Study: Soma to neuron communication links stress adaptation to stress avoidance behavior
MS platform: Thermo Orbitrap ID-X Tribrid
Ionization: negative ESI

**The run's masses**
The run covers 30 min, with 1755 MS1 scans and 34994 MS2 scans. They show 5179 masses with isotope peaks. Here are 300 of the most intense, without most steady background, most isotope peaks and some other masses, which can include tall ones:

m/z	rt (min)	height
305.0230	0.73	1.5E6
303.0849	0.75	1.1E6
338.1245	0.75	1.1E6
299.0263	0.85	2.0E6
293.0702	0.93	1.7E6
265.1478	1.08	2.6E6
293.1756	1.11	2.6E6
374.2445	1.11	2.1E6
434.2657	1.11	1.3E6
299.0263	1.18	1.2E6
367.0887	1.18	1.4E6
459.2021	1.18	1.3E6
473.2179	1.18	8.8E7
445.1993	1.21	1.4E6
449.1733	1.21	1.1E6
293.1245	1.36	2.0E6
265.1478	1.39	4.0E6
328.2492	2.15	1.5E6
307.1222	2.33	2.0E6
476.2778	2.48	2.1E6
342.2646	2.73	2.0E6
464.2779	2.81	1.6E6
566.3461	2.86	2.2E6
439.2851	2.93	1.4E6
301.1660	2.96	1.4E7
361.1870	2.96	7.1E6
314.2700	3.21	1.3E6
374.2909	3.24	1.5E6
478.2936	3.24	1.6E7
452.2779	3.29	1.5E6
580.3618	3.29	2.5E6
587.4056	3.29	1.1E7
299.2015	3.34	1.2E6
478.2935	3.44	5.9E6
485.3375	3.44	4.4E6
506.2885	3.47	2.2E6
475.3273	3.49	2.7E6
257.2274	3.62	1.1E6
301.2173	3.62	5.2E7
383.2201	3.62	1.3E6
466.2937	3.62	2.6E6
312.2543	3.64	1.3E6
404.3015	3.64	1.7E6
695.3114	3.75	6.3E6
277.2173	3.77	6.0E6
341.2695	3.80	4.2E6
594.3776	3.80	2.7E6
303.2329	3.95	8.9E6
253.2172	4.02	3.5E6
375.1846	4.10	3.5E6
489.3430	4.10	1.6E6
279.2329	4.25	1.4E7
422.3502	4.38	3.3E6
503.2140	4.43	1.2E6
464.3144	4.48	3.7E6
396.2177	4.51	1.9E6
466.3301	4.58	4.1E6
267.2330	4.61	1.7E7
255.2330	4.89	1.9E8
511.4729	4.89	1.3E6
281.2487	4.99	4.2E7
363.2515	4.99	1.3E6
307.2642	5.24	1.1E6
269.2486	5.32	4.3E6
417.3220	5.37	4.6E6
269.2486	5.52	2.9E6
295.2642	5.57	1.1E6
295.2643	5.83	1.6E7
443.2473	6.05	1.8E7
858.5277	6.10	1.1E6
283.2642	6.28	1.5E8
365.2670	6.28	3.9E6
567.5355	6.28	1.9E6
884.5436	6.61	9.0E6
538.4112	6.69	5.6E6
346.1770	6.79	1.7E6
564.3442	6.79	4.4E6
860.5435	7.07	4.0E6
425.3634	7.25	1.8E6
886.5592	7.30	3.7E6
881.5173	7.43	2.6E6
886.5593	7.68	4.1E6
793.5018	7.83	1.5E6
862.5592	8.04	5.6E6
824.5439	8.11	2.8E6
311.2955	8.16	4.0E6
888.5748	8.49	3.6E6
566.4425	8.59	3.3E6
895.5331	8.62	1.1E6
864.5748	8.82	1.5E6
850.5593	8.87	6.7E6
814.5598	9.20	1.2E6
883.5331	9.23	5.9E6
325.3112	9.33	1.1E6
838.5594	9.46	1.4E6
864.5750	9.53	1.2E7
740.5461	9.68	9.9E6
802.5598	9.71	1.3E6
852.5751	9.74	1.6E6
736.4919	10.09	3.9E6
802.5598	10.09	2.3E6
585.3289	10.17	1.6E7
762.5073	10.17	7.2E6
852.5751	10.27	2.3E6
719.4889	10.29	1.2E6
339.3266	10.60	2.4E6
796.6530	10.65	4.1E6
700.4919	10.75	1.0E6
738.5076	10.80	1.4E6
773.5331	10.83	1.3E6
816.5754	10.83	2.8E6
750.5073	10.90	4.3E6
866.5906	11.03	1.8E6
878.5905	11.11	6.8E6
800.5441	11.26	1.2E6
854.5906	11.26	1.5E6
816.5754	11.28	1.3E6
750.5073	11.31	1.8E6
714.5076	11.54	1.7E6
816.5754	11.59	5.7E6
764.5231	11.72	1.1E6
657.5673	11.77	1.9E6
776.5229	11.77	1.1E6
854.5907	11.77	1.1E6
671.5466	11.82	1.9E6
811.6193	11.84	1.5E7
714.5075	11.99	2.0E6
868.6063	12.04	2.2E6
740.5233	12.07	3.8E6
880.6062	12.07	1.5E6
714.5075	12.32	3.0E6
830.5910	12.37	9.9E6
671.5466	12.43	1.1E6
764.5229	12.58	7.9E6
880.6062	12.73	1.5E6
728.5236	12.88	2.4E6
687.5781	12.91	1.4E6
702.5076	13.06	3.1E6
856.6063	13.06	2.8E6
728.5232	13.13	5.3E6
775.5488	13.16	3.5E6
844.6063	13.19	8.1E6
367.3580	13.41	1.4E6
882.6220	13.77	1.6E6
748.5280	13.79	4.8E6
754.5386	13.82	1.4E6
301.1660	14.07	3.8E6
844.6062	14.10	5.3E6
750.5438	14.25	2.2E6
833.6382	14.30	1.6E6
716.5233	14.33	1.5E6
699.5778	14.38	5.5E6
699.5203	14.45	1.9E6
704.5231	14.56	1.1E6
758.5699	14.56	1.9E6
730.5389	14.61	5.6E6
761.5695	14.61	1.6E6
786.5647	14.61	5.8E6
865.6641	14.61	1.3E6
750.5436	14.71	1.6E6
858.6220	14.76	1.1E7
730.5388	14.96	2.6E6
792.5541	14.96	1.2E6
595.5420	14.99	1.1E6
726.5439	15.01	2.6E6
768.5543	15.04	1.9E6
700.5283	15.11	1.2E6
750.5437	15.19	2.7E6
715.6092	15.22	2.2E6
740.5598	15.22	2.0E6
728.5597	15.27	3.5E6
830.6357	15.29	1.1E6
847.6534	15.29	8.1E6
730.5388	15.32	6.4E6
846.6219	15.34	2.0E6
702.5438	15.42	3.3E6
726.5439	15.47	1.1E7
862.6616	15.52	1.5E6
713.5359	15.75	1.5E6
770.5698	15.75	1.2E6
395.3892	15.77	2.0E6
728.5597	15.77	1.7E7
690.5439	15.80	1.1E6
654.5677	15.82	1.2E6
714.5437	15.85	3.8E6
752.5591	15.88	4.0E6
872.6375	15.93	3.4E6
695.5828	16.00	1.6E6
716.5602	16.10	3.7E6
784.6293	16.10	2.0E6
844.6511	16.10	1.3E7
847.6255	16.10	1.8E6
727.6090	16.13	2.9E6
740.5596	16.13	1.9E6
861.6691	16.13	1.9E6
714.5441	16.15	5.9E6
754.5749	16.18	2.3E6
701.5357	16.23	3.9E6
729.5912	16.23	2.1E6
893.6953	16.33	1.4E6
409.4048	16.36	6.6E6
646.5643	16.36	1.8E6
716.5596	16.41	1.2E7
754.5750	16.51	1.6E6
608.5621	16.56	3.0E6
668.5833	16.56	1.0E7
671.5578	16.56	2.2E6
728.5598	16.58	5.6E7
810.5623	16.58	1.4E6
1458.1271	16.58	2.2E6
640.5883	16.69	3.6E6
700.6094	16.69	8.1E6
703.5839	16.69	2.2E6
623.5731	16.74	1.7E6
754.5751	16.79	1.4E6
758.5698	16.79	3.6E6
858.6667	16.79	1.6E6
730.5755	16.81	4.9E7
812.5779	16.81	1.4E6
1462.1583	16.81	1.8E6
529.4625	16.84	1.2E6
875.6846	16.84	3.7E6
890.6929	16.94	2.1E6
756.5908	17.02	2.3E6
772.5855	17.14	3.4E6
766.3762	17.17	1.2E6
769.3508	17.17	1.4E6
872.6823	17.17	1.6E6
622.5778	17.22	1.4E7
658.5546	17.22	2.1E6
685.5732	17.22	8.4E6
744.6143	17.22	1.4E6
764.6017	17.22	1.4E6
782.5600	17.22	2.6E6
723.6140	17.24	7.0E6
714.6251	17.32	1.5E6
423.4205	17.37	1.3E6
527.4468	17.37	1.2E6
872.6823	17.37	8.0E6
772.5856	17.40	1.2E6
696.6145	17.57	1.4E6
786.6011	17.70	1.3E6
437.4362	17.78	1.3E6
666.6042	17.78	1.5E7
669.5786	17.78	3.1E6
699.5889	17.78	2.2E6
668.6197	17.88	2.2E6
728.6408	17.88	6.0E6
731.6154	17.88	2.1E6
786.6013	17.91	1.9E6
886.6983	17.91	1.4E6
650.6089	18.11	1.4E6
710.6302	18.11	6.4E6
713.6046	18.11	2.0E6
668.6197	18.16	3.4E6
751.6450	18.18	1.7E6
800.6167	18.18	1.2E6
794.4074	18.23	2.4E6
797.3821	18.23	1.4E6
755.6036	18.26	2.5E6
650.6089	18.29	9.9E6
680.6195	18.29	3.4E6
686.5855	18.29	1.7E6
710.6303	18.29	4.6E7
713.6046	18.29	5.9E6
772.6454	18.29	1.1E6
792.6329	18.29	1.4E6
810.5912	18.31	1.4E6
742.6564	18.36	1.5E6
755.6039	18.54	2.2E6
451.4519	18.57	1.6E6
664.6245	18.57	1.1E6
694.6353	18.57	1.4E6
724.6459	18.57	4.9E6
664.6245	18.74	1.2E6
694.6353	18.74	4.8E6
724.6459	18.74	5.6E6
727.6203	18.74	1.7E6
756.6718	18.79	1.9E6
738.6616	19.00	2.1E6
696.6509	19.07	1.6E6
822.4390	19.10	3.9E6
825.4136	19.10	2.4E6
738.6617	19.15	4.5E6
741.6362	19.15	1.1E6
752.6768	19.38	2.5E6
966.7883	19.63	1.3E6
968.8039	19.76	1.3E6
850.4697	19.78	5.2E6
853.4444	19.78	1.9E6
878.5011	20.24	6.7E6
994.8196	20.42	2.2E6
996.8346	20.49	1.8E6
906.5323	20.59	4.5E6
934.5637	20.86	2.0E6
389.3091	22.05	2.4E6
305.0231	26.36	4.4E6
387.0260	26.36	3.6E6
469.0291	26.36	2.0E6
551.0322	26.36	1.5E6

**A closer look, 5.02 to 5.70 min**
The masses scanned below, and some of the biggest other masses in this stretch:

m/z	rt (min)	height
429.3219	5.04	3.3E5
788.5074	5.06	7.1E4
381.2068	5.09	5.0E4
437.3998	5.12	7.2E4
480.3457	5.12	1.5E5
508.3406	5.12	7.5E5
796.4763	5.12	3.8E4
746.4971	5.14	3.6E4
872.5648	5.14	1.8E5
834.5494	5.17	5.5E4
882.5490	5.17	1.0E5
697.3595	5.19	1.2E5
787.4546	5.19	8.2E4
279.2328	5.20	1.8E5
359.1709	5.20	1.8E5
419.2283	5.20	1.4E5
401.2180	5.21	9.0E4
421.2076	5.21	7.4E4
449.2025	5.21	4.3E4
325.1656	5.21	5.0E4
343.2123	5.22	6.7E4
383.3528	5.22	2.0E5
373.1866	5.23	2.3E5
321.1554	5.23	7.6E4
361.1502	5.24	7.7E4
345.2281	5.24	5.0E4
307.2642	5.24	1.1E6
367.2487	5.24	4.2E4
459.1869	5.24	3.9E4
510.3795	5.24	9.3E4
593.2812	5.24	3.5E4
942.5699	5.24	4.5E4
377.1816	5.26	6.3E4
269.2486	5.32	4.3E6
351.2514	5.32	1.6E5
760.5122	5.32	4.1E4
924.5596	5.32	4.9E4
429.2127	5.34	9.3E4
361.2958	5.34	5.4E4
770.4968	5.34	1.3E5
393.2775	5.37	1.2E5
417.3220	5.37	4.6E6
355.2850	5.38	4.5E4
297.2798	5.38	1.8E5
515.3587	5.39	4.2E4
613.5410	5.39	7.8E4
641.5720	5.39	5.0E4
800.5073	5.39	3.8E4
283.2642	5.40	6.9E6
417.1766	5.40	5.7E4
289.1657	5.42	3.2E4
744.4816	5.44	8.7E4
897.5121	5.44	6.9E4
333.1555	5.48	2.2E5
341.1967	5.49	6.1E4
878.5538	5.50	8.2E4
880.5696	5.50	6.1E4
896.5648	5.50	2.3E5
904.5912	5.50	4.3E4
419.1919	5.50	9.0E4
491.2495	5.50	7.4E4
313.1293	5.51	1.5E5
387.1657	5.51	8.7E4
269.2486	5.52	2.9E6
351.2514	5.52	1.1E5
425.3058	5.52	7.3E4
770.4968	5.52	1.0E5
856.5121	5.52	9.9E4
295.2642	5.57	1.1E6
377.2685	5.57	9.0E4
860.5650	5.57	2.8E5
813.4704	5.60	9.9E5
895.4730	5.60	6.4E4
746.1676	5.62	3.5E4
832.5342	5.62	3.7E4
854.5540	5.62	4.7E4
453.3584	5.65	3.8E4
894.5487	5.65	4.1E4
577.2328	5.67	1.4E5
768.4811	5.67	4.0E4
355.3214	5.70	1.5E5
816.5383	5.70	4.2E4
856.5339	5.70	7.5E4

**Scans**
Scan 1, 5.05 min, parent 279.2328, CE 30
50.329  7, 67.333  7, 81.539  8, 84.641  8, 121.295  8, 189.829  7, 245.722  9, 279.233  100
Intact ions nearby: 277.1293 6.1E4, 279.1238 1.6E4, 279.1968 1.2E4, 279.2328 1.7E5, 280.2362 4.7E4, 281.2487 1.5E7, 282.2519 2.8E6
Ion formula probably C18H31O2-. This scan alone may not settle the call.

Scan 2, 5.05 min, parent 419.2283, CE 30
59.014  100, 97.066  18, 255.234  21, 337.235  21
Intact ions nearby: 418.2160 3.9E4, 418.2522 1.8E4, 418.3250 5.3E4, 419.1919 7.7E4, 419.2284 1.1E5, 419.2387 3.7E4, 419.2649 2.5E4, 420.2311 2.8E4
Ion formula C20H35O9-; adduct and structure open. This scan alone may not settle the call. The spectrum may be mixed.

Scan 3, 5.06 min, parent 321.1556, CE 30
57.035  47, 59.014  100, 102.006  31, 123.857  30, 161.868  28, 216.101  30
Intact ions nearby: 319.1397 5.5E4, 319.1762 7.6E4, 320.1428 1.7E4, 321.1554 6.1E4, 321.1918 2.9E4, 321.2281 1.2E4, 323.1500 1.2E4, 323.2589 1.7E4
Ion formula C14H25O8-; adduct and structure open. This scan alone may not settle the call.

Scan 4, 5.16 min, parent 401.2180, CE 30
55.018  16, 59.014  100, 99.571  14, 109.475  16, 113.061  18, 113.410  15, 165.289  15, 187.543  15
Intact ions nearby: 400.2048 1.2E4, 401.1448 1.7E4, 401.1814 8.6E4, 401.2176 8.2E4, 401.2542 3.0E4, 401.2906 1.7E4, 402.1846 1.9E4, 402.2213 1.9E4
Ion formula probably C20H33O8-. The spectrum may be mixed.

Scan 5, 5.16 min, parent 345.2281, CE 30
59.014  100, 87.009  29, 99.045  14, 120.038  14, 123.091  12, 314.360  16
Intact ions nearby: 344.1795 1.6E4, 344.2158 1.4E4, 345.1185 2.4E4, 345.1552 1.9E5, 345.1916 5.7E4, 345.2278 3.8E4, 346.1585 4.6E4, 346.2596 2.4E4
Ion formula probably C18H33O6-. The spectrum may be mixed.

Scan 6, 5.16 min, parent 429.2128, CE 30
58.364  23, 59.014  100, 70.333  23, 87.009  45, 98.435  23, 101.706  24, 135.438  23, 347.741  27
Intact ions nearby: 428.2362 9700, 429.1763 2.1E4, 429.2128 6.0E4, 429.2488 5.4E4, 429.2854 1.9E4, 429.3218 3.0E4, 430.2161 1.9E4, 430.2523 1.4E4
Ion formula probably C21H33O9-. The spectrum may be mixed.

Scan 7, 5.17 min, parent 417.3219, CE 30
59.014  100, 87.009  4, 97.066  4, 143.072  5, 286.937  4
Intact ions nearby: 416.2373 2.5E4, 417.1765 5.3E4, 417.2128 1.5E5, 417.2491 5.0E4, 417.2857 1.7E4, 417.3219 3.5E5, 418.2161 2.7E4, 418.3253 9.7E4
Ion formula C23H45O6-; adduct and structure open.

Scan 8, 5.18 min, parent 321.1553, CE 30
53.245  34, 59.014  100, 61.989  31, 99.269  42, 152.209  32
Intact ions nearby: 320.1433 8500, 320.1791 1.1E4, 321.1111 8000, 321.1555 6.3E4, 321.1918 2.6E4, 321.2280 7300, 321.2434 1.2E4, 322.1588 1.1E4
Ion formula C14H25O8-; adduct and structure open. This scan alone may not settle the call. Much of the strong signal is not assigned to this ion.

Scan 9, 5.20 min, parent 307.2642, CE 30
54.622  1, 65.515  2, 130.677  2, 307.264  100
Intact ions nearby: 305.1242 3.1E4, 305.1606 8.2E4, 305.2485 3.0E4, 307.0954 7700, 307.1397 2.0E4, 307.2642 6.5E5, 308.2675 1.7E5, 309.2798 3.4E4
Ion formula probably C20H35O2-. This ion alone may not settle the call.

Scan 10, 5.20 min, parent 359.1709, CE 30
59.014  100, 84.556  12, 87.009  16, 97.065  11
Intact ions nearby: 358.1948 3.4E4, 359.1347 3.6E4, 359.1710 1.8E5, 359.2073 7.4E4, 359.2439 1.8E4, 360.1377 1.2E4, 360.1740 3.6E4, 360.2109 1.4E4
Ion formula C17H27O8-; adduct and structure open.

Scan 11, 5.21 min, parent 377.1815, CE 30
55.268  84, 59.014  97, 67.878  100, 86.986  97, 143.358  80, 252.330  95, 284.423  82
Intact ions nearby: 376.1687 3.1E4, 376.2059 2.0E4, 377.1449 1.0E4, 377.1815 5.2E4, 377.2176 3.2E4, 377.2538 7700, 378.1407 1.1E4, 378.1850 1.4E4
Ion formula C17H29O9-; adduct and structure open. This scan alone may not settle the call. Much of the strong signal is not assigned to this ion.

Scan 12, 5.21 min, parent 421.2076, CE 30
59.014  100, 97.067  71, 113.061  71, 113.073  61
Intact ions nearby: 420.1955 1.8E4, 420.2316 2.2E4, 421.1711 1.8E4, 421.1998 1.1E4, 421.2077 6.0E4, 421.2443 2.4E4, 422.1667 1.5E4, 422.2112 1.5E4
Ion formula probably C19H33O10-. The spectrum may be mixed.

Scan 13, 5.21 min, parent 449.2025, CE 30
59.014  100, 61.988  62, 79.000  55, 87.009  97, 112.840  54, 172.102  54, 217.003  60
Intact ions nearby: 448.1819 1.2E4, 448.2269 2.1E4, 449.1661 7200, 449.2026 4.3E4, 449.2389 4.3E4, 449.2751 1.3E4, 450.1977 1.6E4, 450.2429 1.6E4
Ion formula probably C20H33O11-. Much of the strong signal is not assigned to this ion. The spectrum may be mixed.

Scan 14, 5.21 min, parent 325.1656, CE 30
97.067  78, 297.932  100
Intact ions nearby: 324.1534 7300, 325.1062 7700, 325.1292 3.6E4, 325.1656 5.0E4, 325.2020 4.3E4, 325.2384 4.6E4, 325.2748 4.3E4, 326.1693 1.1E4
Ion formula probably C17H25O6-. This ion alone may not settle the call. The spectrum may be mixed.

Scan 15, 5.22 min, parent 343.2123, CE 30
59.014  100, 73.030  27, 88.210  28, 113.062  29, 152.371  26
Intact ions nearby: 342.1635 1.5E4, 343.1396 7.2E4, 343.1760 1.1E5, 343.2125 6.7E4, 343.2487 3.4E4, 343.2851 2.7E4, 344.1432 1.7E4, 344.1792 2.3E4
Ion formula C18H31O6-; adduct and structure open. The spectrum may be mixed.

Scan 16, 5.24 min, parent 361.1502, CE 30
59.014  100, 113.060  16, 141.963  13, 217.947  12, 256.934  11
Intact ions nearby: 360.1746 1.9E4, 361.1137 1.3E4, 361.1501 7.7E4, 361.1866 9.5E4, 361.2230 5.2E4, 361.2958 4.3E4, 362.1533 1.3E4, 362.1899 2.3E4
Ion formula C16H25O9-; adduct and structure open.

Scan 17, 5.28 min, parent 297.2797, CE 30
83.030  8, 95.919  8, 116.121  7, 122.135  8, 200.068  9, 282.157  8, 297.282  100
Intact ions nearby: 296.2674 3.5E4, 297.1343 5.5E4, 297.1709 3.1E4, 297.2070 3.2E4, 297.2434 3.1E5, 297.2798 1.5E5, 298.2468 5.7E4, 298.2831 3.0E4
Ion formula probably C19H37O2-. The spectrum may be mixed.

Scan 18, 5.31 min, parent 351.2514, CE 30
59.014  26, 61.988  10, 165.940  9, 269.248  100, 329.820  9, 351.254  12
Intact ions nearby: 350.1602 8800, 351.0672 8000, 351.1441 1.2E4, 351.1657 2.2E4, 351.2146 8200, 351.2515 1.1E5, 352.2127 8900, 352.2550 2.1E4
Ion formula C19H36NaO4-; adduct and structure open. This ion alone may not settle the call.

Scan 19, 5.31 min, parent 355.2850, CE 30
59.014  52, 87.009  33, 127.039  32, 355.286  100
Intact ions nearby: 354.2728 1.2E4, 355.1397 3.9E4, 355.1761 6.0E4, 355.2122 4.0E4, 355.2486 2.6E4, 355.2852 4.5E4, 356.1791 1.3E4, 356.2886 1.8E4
Ion formula C21H39O4-; adduct and structure open.

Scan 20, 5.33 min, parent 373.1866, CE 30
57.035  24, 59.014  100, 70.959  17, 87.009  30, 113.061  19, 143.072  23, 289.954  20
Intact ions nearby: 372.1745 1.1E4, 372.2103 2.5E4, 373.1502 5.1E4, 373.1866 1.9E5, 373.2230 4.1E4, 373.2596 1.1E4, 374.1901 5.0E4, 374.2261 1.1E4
Ion formula C18H29O8-; adduct and structure open.

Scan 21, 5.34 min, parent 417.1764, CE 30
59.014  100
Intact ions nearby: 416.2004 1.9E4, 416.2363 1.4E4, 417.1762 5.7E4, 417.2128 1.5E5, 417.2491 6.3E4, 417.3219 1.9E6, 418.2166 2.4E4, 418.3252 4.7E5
Ion formula C19H29O10-; adduct and structure open. This scan alone may not settle the call. The spectrum may be mixed.

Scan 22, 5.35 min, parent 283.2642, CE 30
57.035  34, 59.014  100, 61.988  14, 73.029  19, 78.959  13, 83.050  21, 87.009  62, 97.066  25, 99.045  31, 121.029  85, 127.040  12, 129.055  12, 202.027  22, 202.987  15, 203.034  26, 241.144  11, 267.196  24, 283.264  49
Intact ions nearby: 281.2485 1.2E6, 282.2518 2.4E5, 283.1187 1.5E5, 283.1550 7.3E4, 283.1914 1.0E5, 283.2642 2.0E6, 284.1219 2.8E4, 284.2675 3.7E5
Ion formula probably C18H35O2-.

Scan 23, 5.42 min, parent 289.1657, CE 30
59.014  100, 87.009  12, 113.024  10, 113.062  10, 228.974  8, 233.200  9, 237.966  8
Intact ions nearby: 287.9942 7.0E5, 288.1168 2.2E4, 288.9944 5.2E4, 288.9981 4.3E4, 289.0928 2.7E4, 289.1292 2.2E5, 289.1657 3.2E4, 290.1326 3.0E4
Ion formula C14H25O6-; adduct and structure open.

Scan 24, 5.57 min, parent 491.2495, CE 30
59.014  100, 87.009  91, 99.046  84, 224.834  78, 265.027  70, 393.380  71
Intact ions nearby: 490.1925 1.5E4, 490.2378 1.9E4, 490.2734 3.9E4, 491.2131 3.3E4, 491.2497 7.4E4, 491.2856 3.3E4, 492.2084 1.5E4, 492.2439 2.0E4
Ion formula C23H39O11-; adduct and structure open. This ion alone may not settle the call.

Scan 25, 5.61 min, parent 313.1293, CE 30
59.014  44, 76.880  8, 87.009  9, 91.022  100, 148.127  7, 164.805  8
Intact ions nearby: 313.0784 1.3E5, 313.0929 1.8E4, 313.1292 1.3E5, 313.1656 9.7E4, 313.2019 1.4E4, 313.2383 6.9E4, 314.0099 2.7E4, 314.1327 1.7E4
Ion formula C15H21O7-; adduct and structure open. This ion alone may not settle the call. Much of the strong signal is not assigned to this ion. The spectrum may be mixed.

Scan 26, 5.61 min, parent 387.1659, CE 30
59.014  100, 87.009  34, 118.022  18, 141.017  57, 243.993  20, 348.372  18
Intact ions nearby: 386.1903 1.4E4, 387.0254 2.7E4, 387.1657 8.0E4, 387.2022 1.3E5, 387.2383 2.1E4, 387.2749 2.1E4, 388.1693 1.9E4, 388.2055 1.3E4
Ion formula probably C18H27O9-. This scan alone may not settle the call. The spectrum may be mixed.

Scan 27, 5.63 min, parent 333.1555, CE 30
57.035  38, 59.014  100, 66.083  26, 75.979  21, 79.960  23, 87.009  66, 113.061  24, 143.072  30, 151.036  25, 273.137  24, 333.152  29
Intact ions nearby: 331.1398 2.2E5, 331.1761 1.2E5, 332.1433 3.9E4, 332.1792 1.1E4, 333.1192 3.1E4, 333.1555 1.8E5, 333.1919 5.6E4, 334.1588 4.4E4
Ion formula probably C15H25O8-.

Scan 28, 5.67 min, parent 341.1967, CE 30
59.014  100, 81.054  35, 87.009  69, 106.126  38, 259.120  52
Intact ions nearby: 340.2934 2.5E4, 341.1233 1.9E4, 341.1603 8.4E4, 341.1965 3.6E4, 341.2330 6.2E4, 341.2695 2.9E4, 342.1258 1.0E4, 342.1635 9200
Ion formula C18H29O6-; adduct and structure open.

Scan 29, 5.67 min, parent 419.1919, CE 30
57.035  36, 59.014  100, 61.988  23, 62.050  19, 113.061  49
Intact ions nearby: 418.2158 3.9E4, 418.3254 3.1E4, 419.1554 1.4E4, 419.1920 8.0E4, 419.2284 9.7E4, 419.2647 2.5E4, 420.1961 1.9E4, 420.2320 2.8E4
Ion formula probably C19H31O10-. This scan alone may not settle the call. The spectrum may be mixed.

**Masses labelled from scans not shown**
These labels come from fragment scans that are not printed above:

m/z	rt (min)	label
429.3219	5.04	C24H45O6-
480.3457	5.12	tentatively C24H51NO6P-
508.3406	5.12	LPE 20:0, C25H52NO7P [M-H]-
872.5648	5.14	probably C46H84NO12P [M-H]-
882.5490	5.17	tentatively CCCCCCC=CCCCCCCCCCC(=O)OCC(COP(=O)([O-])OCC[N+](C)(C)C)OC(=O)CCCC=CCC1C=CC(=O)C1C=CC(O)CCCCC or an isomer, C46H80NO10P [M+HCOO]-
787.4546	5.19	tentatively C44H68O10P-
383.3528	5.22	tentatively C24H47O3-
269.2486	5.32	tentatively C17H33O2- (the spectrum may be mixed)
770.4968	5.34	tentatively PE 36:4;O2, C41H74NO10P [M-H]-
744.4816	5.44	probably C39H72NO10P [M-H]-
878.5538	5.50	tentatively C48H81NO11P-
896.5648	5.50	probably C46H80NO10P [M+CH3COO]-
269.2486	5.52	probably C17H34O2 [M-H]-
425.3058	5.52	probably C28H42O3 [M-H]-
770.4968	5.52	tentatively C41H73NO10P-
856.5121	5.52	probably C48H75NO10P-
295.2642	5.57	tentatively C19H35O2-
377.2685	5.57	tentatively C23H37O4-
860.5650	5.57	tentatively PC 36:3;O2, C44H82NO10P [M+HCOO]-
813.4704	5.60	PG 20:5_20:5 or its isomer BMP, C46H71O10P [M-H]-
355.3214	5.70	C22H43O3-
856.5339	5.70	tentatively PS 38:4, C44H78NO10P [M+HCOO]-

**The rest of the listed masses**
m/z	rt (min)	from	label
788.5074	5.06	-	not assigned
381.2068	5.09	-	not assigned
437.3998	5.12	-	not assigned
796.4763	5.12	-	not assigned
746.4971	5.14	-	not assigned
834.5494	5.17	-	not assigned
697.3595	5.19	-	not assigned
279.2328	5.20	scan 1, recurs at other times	tentatively C18H31O2- (perhaps background, or a peak's tail)
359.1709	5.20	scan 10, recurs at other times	C17H27O8- (perhaps background, or a peak's tail)
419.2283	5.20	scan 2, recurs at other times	probably C20H35O9- (the spectrum may be mixed) (perhaps background, or a peak's tail)
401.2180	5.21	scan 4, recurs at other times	tentatively C20H33O8- (the spectrum may be mixed) (perhaps background, or a peak's tail)
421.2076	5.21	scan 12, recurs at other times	tentatively C19H33O10- (the spectrum may be mixed) (perhaps background, or a peak's tail)
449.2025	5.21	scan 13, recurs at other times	tentatively C20H33O11- (the spectrum may be mixed) (perhaps background, or a peak's tail)
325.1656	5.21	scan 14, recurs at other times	tentatively C17H25O6- (the spectrum may be mixed) (perhaps background, or a peak's tail)
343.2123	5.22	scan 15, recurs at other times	C18H31O6- (the spectrum may be mixed) (perhaps background, or a peak's tail)
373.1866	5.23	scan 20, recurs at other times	C18H29O8- (perhaps background, or a peak's tail)
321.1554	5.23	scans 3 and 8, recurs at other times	probably C14H25O8- (perhaps background, or a peak's tail)
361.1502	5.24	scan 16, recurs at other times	C16H25O9- (perhaps background, or a peak's tail)
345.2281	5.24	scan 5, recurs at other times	tentatively C18H33O6- (the spectrum may be mixed) (perhaps background, or a peak's tail)
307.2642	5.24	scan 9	tentatively C20H35O2-
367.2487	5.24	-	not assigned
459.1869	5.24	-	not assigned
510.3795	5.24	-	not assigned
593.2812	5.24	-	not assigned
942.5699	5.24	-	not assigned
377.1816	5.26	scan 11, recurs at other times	probably C17H29O9- (the spectrum may be mixed) (perhaps background, or a peak's tail)
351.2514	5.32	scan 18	probably C19H36NaO4-
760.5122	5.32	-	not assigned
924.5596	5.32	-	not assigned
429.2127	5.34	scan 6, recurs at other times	tentatively C21H33O9- (the spectrum may be mixed) (perhaps background, or a peak's tail)
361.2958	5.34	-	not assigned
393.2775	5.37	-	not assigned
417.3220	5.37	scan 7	C23H45O6-
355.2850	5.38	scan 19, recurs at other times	C21H39O4- (perhaps background, or a peak's tail)
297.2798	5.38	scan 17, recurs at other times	tentatively C19H37O2- (the spectrum may be mixed) (perhaps background, or a peak's tail)
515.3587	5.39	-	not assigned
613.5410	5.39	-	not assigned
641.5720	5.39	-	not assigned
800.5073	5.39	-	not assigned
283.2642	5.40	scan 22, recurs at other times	tentatively C18H35O2- (perhaps background, or a peak's tail)
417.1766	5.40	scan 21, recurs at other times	probably C19H29O10- (the spectrum may be mixed) (perhaps background, or a peak's tail)
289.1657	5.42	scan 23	C14H25O6-
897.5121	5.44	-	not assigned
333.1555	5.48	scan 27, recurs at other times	tentatively C15H25O8- (perhaps background, or a peak's tail)
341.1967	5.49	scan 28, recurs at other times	C18H29O6- (perhaps background, or a peak's tail)
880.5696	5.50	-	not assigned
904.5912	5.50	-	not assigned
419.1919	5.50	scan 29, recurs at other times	tentatively C19H31O10- (the spectrum may be mixed) (perhaps background, or a peak's tail)
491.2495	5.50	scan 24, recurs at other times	probably C23H39O11- (perhaps background, or a peak's tail)
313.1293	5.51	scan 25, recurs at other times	probably C15H21O7- (the spectrum may be mixed) (perhaps background, or a peak's tail)
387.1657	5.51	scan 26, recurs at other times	tentatively C18H27O9- (the spectrum may be mixed) (perhaps background, or a peak's tail)
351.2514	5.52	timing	probably [M-H+CH3COONa]- of the molecule that gives 269.2486 (C17H34O2)
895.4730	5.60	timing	probably [M-H+CH3COONa]- of the molecule that gives 813.4704 (PG 20:5_20:5 or its isomer BMP)
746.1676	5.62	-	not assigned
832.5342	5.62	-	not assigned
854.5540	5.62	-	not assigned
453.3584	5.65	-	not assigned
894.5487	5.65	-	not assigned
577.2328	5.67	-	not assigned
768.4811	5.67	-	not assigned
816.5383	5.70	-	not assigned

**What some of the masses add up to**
- At 5.52 min, 2 masses probably come from one molecule, C17H34O2: 269.2486 [M-H]- and 351.2514 [M-H+CH3COONa]-.
- At 5.60 min, 2 masses probably come from one molecule, PG 20:5_20:5 or its isomer BMP (C46H71O10P): 813.4704 [M-H]- and 895.4730 [M-H+CH3COONa]-.